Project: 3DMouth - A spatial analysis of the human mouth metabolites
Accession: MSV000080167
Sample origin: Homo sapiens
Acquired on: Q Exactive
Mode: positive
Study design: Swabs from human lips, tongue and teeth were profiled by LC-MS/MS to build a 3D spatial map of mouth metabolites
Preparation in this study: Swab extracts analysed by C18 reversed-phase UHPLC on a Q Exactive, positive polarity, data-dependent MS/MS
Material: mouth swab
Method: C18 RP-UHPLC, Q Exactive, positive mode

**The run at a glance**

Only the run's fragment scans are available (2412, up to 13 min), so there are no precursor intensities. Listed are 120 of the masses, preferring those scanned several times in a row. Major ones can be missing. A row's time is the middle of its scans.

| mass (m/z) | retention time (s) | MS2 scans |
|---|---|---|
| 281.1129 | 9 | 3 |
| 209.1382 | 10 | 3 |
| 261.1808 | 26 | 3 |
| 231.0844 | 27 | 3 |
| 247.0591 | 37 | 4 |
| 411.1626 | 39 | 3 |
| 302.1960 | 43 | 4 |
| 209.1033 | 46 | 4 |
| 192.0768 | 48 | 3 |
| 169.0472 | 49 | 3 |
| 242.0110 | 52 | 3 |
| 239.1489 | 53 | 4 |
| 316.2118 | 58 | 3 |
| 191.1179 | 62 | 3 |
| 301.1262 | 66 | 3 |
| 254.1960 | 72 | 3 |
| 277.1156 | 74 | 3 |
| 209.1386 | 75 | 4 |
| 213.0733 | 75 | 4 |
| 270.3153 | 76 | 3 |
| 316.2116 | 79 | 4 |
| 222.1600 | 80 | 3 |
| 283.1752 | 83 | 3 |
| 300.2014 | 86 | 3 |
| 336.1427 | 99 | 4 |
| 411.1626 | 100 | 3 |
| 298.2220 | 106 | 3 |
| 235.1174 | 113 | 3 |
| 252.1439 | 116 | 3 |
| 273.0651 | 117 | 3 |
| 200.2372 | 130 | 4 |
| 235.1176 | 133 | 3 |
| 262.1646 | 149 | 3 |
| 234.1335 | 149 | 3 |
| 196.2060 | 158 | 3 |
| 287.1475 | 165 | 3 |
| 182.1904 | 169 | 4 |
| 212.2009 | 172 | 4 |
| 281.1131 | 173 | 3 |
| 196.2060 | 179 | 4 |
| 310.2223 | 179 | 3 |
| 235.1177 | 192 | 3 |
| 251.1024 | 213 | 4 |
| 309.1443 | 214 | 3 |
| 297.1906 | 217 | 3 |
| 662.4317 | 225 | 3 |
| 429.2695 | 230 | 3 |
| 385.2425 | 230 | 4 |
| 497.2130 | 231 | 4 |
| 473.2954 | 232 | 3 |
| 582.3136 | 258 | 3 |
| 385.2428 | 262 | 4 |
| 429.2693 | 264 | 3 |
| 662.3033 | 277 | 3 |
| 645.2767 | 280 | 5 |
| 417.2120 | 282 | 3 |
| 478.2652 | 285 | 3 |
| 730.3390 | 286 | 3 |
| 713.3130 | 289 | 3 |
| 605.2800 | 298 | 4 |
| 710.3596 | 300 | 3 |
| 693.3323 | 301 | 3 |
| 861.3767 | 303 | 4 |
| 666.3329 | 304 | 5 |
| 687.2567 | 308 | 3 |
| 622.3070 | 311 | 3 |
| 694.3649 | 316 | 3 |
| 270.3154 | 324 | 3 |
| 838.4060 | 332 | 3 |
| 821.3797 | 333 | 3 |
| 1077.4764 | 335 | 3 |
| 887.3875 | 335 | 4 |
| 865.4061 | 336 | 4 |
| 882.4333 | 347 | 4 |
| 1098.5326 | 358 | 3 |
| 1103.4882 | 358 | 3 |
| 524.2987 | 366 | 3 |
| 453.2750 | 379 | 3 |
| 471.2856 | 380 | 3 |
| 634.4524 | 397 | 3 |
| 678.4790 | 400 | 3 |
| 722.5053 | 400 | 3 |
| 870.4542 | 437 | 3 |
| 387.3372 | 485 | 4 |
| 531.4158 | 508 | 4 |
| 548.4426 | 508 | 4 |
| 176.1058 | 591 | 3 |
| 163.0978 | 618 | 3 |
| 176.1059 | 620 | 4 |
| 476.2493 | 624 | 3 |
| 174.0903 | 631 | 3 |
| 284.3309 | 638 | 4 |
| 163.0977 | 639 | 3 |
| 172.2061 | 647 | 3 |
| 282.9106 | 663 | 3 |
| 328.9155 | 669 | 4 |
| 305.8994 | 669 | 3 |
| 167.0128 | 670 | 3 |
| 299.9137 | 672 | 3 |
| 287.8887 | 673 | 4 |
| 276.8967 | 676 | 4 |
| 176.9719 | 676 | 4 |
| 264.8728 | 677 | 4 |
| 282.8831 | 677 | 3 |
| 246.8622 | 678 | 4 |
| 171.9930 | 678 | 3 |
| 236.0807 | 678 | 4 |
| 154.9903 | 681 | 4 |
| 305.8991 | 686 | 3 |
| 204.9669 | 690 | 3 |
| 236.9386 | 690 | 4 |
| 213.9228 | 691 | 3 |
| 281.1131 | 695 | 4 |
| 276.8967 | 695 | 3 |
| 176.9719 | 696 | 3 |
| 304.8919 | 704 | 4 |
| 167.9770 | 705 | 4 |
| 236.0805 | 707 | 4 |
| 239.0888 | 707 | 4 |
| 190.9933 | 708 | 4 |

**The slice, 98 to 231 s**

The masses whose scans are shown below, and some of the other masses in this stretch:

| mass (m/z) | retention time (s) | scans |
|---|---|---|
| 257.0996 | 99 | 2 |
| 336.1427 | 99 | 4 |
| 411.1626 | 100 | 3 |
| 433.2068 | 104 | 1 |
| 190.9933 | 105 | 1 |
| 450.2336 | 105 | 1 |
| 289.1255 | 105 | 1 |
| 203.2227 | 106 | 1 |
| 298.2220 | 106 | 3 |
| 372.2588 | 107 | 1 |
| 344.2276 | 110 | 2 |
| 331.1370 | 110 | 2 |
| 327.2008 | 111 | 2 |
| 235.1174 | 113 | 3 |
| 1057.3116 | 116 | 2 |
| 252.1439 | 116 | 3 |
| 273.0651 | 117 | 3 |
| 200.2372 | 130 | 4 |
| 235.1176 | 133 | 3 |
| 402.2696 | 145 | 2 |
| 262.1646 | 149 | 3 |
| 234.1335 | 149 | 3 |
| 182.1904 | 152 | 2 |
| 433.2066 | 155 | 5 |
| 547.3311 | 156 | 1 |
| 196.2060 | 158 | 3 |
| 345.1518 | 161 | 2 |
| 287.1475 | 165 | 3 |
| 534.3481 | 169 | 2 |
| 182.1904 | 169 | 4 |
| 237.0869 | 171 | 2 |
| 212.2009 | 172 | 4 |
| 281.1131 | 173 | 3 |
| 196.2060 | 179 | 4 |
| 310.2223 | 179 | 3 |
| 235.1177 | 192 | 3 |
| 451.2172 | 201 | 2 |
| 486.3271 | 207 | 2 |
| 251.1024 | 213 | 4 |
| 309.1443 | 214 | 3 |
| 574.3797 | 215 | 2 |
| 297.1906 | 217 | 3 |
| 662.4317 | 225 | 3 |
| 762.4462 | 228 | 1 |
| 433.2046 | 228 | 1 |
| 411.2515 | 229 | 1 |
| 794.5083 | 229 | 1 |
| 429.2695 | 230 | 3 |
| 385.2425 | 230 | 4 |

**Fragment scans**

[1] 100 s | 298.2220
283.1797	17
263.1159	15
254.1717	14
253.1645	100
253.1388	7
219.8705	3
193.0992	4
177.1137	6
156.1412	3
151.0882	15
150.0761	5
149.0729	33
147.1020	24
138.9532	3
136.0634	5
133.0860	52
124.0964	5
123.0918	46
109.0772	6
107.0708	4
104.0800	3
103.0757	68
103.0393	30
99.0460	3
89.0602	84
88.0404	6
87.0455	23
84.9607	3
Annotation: Best ion formula, uncertain: C13H32NO6+.
Fragment ions: m/z 87.0455 C4H7O2+; m/z 89.0602 C4H9O2+; m/z 103.0393 C4H7O3+; m/z 103.0757 C5H11O2+; m/z 107.0708 C4H11O3+; m/z 147.1020 C7H15O3+; m/z 253.1645 C11H25O6+

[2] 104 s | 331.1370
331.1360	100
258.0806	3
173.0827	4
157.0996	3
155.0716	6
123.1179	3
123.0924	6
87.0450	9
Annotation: Best ion formula, uncertain: C13H24NaO8+. Another ion of the same compound would help confirm this.
Fragment ions: m/z 87.0450 C4H7O2+; m/z 123.1179 C9H15+; m/z 331.1360 precursor

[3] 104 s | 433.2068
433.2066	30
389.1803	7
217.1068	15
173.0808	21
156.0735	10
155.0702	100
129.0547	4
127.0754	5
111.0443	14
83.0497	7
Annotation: Tentatively 1,4,7,14,17,20-hexaoxacyclohexacosane-8,13,21,26-tetrone, O=C1CCCCC(=O)OCCOCCOC(=O)CCCCC(=O)OCCOCCO1 (C20H32O10, [M+H]+).
Candidates for C20H32O10 [M+H]+, with the chance of each: 0.67 1,4,7,14,17,20-hexaoxacyclohexacosane-8,13,21,26-tetrone, O=C1CCCCC(=O)OCCOCCOC(=O)CCCCC(=O)OCCOCCO1; 0.33 other
Fragment ions: m/z 83.0497 C5H7O+; m/z 111.0443 C6H7O2+; m/z 127.0754 C7H11O2+; m/z 129.0547 C6H9O3+; m/z 389.1803 C18H29O9+; m/z 433.2066 precursor

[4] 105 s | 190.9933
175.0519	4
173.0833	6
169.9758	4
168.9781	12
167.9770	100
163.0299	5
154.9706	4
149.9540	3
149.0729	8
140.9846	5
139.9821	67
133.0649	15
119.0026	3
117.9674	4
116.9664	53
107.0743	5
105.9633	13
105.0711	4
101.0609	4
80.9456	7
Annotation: Reads as inorganic or metal-containing ion.

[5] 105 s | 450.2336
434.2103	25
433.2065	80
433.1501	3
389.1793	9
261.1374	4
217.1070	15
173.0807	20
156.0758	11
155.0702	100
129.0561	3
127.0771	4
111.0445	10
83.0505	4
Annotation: Likely 1,4,7,14,17,20-hexaoxacyclohexacosane-8,13,21,26-tetrone, O=C1CCCCC(=O)OCCOCCOC(=O)CCCCC(=O)OCCOCCO1 (C20H32O10, [M+NH4]+). Likely class: Carboxylic acids and derivatives.
Candidates for C20H32O10 [M+NH4]+, with the chance of each: 0.74 1,4,7,14,17,20-hexaoxacyclohexacosane-8,13,21,26-tetrone, O=C1CCCCC(=O)OCCOCCOC(=O)CCCCC(=O)OCCOCCO1; 0.26 other
Fragment ions: m/z 111.0445 C6H7O2+; m/z 389.1793 C18H29O9+; m/z 433.2065 C20H33O10+

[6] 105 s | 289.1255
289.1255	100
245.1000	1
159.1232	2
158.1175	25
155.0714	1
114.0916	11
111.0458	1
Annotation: The ion is C11H22NaO7+. Another ion of the same compound would help confirm this.

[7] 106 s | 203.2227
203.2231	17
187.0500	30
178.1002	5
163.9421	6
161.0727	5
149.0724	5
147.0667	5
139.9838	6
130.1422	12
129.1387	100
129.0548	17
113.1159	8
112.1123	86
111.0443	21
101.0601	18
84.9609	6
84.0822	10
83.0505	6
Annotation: Likely Spermine, NCCCNCCCCNCCCN (C10H26N4, [M+H]+). Much of the strong signal is not assigned to this ion.

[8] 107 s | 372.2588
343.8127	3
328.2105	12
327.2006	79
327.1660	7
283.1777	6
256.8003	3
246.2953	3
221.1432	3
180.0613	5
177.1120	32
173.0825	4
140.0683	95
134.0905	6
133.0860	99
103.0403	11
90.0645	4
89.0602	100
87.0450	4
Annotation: Ion C16H38NO8+, likely [M+NH4]+ of C16H34O8; structure open. Likely class: Organooxygen compounds. A better scan would help confirm this.
Candidates for C16H34O8 [M+NH4]+, with the chance of each: 0.16 CCOCCOCCOCCOCCOCCOCCOCCO; 0.84 other
Fragment ions: m/z 89.0602 C4H9O2+; m/z 103.0403 C4H7O3+; m/z 177.1120 C8H17O4+; m/z 283.1777 C12H27O7+; m/z 327.2006 C14H31O8+

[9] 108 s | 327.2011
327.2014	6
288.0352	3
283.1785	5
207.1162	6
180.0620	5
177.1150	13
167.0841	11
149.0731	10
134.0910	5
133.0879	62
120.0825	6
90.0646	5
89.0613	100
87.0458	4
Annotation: The ion is C14H31O8+. A better scan would help confirm this. Much of the strong signal is not assigned to this ion.

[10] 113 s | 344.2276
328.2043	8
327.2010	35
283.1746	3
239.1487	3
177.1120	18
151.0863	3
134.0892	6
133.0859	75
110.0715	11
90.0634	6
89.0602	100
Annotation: [M+NH4]+ of C14H30O8: heptaethylene glycol, OCCOCCOCCOCCOCCOCCOCCO. Likely class: Organooxygen compounds.
Candidates for C14H30O8 [M+NH4]+, with the chance of each: 0.96 heptaethylene glycol, OCCOCCOCCOCCOCCOCCOCCO; 0.04 other
Fragment ions: m/z 89.0602 C4H9O2+; m/z 177.1120 C8H17O4+; m/z 327.2010 C14H31O8+

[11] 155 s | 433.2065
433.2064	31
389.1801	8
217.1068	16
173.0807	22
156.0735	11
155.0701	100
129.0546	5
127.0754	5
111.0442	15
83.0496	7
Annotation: Tentatively 1,4,7,14,17,20-hexaoxacyclohexacosane-8,13,21,26-tetrone, O=C1CCCCC(=O)OCCOCCOC(=O)CCCCC(=O)OCCOCCO1 (C20H32O10, [M+H]+).
Candidates for C20H32O10 [M+H]+, with the chance of each: 0.67 1,4,7,14,17,20-hexaoxacyclohexacosane-8,13,21,26-tetrone, O=C1CCCCC(=O)OCCOCCOC(=O)CCCCC(=O)OCCOCCO1; 0.33 other
Fragment ions: m/z 83.0496 C5H7O+; m/z 111.0442 C6H7O2+; m/z 127.0754 C7H11O2+; m/z 129.0546 C6H9O3+; m/z 389.1801 C18H29O9+; m/z 433.2064 precursor

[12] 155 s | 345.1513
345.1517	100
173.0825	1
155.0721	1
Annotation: Best ion formula, uncertain: C14H26NaO8+. A better scan would help confirm this.

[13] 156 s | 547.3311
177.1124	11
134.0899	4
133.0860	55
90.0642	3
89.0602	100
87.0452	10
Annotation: Likely dodecaethylene glycol, OCCOCCOCCOCCOCCOCCOCCOCCOCCOCCOCCOCCO (C24H50O13, [M+H]+). Likely class: Organooxygen compounds.
Candidates for C24H50O13 [M+H]+, with the chance of each: 0.84 dodecaethylene glycol, OCCOCCOCCOCCOCCOCCOCCOCCOCCOCCOCCOCCO; 0.16 other
Fragment ions: m/z 87.0452 C4H7O2+; m/z 89.0602 C4H9O2+; m/z 177.1124 C8H17O4+

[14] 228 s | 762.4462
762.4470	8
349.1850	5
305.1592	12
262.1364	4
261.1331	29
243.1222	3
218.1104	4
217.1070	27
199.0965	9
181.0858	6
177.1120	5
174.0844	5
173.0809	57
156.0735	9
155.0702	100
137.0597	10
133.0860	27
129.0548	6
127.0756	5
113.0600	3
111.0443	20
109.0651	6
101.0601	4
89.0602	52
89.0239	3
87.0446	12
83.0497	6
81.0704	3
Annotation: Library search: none. No confident formula. Fragments with one fitting formula: 89.0602 C4H9O2+, 87.0446 C4H7O2+. Possible markers: 89.0602 (polyethylene glycol unit).

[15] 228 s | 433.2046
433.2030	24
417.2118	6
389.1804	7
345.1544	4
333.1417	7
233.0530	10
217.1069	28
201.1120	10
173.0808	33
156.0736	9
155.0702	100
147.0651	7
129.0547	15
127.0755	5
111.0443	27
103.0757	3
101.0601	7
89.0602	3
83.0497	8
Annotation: Tentatively 1,4,7,14,17,20-hexaoxacyclohexacosane-8,13,21,26-tetrone, O=C1CCCCC(=O)OCCOCCOC(=O)CCCCC(=O)OCCOCCO1 (C20H32O10, [M+H]+). Likely class: Carboxylic acids and derivatives.
Candidates for C20H32O10 [M+H]+, with the chance of each: 0.65 1,4,7,14,17,20-hexaoxacyclohexacosane-8,13,21,26-tetrone, O=C1CCCCC(=O)OCCOCCOC(=O)CCCCC(=O)OCCOCCO1; 0.35 other
Fragment ions: m/z 83.0497 C5H7O+; m/z 101.0601 C5H9O2+; m/z 111.0443 C6H7O2+; m/z 127.0755 C7H11O2+; m/z 129.0547 C6H9O3+; m/z 147.0651 C6H11O4+; m/z 201.1120 C10H17O4+; m/z 345.1544 C16H25O8+; m/z 389.1804 C18H29O9+; m/z 433.2030 precursor

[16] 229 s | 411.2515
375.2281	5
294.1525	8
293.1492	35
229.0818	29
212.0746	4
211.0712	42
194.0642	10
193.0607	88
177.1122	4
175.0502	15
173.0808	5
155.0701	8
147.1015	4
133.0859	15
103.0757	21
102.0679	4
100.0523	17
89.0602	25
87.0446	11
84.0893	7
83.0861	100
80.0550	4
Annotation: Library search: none. Ranked ion formulas (unconfirmed): C21H35N2O6+ 0.14. Fragments with one fitting formula: 89.0602 C4H9O2+, 87.0446 C4H7O2+, 83.0861 C6H11+. Possible markers: 89.0602 (polyethylene glycol unit).

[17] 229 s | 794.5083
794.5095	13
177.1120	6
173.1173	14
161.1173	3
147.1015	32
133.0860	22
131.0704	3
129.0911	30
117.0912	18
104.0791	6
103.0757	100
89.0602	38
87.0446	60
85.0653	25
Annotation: Best ion formula, uncertain: C36H76NO17+.
Candidates for C36H72O17 [M+NH4]+, with the chance of each: 0.39 C=CCOCCOCCOCCOCCOCCOCCOCCOCCOCCOCCOCCOCCOCCOCCOCCOCCOC; 0.06 C=COCCCOCCOCCOCCOCCOCCOCCOCCOCCOCCOCCOCCOCCOCCOCCOCCOC; 0.55 other
Fragment ions: m/z 85.0653 C5H9O+; m/z 87.0446 C4H7O2+; m/z 89.0602 C4H9O2+; m/z 103.0757 C5H11O2+; m/z 117.0912 C6H13O2+; m/z 129.0911 C7H13O2+; m/z 147.1015 C7H15O3+; m/z 173.1173 C9H17O3+; m/z 177.1120 C8H17O4+; m/z 794.5095 precursor

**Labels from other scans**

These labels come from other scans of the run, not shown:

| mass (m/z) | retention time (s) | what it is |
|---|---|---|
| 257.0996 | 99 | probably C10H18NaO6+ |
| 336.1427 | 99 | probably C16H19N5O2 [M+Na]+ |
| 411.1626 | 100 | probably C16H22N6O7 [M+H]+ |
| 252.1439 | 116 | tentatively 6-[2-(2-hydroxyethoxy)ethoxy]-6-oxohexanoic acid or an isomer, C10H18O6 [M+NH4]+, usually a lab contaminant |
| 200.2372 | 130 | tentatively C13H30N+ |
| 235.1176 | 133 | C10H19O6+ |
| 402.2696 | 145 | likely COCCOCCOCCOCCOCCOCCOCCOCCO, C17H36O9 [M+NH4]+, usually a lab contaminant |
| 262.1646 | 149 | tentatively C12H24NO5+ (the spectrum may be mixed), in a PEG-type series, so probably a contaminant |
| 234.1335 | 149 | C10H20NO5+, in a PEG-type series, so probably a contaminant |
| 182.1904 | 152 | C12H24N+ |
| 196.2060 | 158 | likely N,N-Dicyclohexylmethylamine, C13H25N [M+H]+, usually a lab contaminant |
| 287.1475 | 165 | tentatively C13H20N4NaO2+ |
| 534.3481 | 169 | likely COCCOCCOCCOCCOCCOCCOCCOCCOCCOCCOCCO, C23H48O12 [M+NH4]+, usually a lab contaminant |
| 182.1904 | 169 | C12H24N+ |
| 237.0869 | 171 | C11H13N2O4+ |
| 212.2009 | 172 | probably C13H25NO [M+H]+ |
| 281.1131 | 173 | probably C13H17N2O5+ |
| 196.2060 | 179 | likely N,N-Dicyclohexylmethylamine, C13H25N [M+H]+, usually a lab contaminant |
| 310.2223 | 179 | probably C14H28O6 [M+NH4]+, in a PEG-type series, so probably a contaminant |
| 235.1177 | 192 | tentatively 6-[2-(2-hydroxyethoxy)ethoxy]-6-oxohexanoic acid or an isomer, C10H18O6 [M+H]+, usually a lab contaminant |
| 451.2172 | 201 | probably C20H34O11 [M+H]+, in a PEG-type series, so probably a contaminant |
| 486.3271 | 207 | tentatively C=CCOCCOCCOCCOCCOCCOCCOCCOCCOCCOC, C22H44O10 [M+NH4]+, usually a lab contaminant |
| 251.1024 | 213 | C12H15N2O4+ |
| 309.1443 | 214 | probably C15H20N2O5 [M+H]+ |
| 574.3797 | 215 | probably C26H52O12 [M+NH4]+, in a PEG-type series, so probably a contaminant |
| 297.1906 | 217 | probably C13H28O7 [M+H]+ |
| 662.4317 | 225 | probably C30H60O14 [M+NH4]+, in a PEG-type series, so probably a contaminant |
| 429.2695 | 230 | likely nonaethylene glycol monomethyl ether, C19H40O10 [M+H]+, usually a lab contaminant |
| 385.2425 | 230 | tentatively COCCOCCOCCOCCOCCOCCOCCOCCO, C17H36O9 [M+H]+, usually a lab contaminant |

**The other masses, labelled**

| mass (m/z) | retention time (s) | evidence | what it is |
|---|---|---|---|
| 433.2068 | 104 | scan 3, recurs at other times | tentatively 1,4,7,14,17,20-hexaoxacyclohexacosane-8,13,21,26-tetrone, C20H32O10 [M+H]+, usually a lab contaminant (perhaps background, or a peak's tail) |
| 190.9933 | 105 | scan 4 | probably an inorganic or metal-containing ion |
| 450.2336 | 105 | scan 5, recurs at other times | likely 1,4,7,14,17,20-hexaoxacyclohexacosane-8,13,21,26-tetrone, C20H32O10 [M+NH4]+, usually a lab contaminant (perhaps background, or a peak's tail) |
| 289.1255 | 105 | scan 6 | probably C11H22NaO7+ |
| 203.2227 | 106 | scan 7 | likely Spermine, C10H26N4 [M+H]+ (the spectrum may be mixed) |
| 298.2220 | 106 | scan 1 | tentatively C13H32NO6+, in a PEG-type series, so probably a contaminant |
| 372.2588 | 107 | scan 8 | probably C16H34O8 [M+NH4]+ |
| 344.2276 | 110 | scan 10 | heptaethylene glycol, C14H30O8 [M+NH4]+, usually a lab contaminant |
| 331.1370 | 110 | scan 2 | tentatively C13H24NaO8+ |
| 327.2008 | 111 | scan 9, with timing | probably [M+H]+ of the molecule that gives 344.2276 (heptaethylene glycol), usually a lab contaminant |
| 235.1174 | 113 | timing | probably [M+H]+ of the molecule that gives 252.1439 (C10H18O6), usually a lab contaminant |
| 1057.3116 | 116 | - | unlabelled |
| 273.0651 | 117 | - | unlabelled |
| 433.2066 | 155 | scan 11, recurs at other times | tentatively 1,4,7,14,17,20-hexaoxacyclohexacosane-8,13,21,26-tetrone, C20H32O10 [M+H]+, usually a lab contaminant (perhaps background, or a peak's tail) |
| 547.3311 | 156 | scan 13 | likely dodecaethylene glycol, C24H50O13 [M+H]+, usually a lab contaminant |
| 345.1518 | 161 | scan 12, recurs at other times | tentatively C14H26NaO8+ (perhaps background, or a peak's tail) |
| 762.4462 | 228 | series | probably an ethoxylated polymer, in a series 44.026 Da apart in neutral mass |
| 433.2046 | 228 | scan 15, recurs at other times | tentatively 1,4,7,14,17,20-hexaoxacyclohexacosane-8,13,21,26-tetrone, C20H32O10 [M+H]+, usually a lab contaminant (perhaps background, or a peak's tail) |
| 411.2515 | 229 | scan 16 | unlabelled |
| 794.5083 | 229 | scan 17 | tentatively C36H76NO17+, in a PEG-type series, so probably a contaminant |

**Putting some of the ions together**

- At 110 s, 2 masses probably come from one molecule, heptaethylene glycol (C14H30O8), usually a lab contaminant: 344.2276 [M+NH4]+ and 327.2008 [M+H]+.
- At 116 s, 2 masses probably come from one molecule, tentatively 6-[2-(2-hydroxyethoxy)ethoxy]-6-oxohexanoic acid or an isomer (C10H18O6), usually a lab contaminant: 252.1439 [M+NH4]+ and 235.1174 [M+H]+.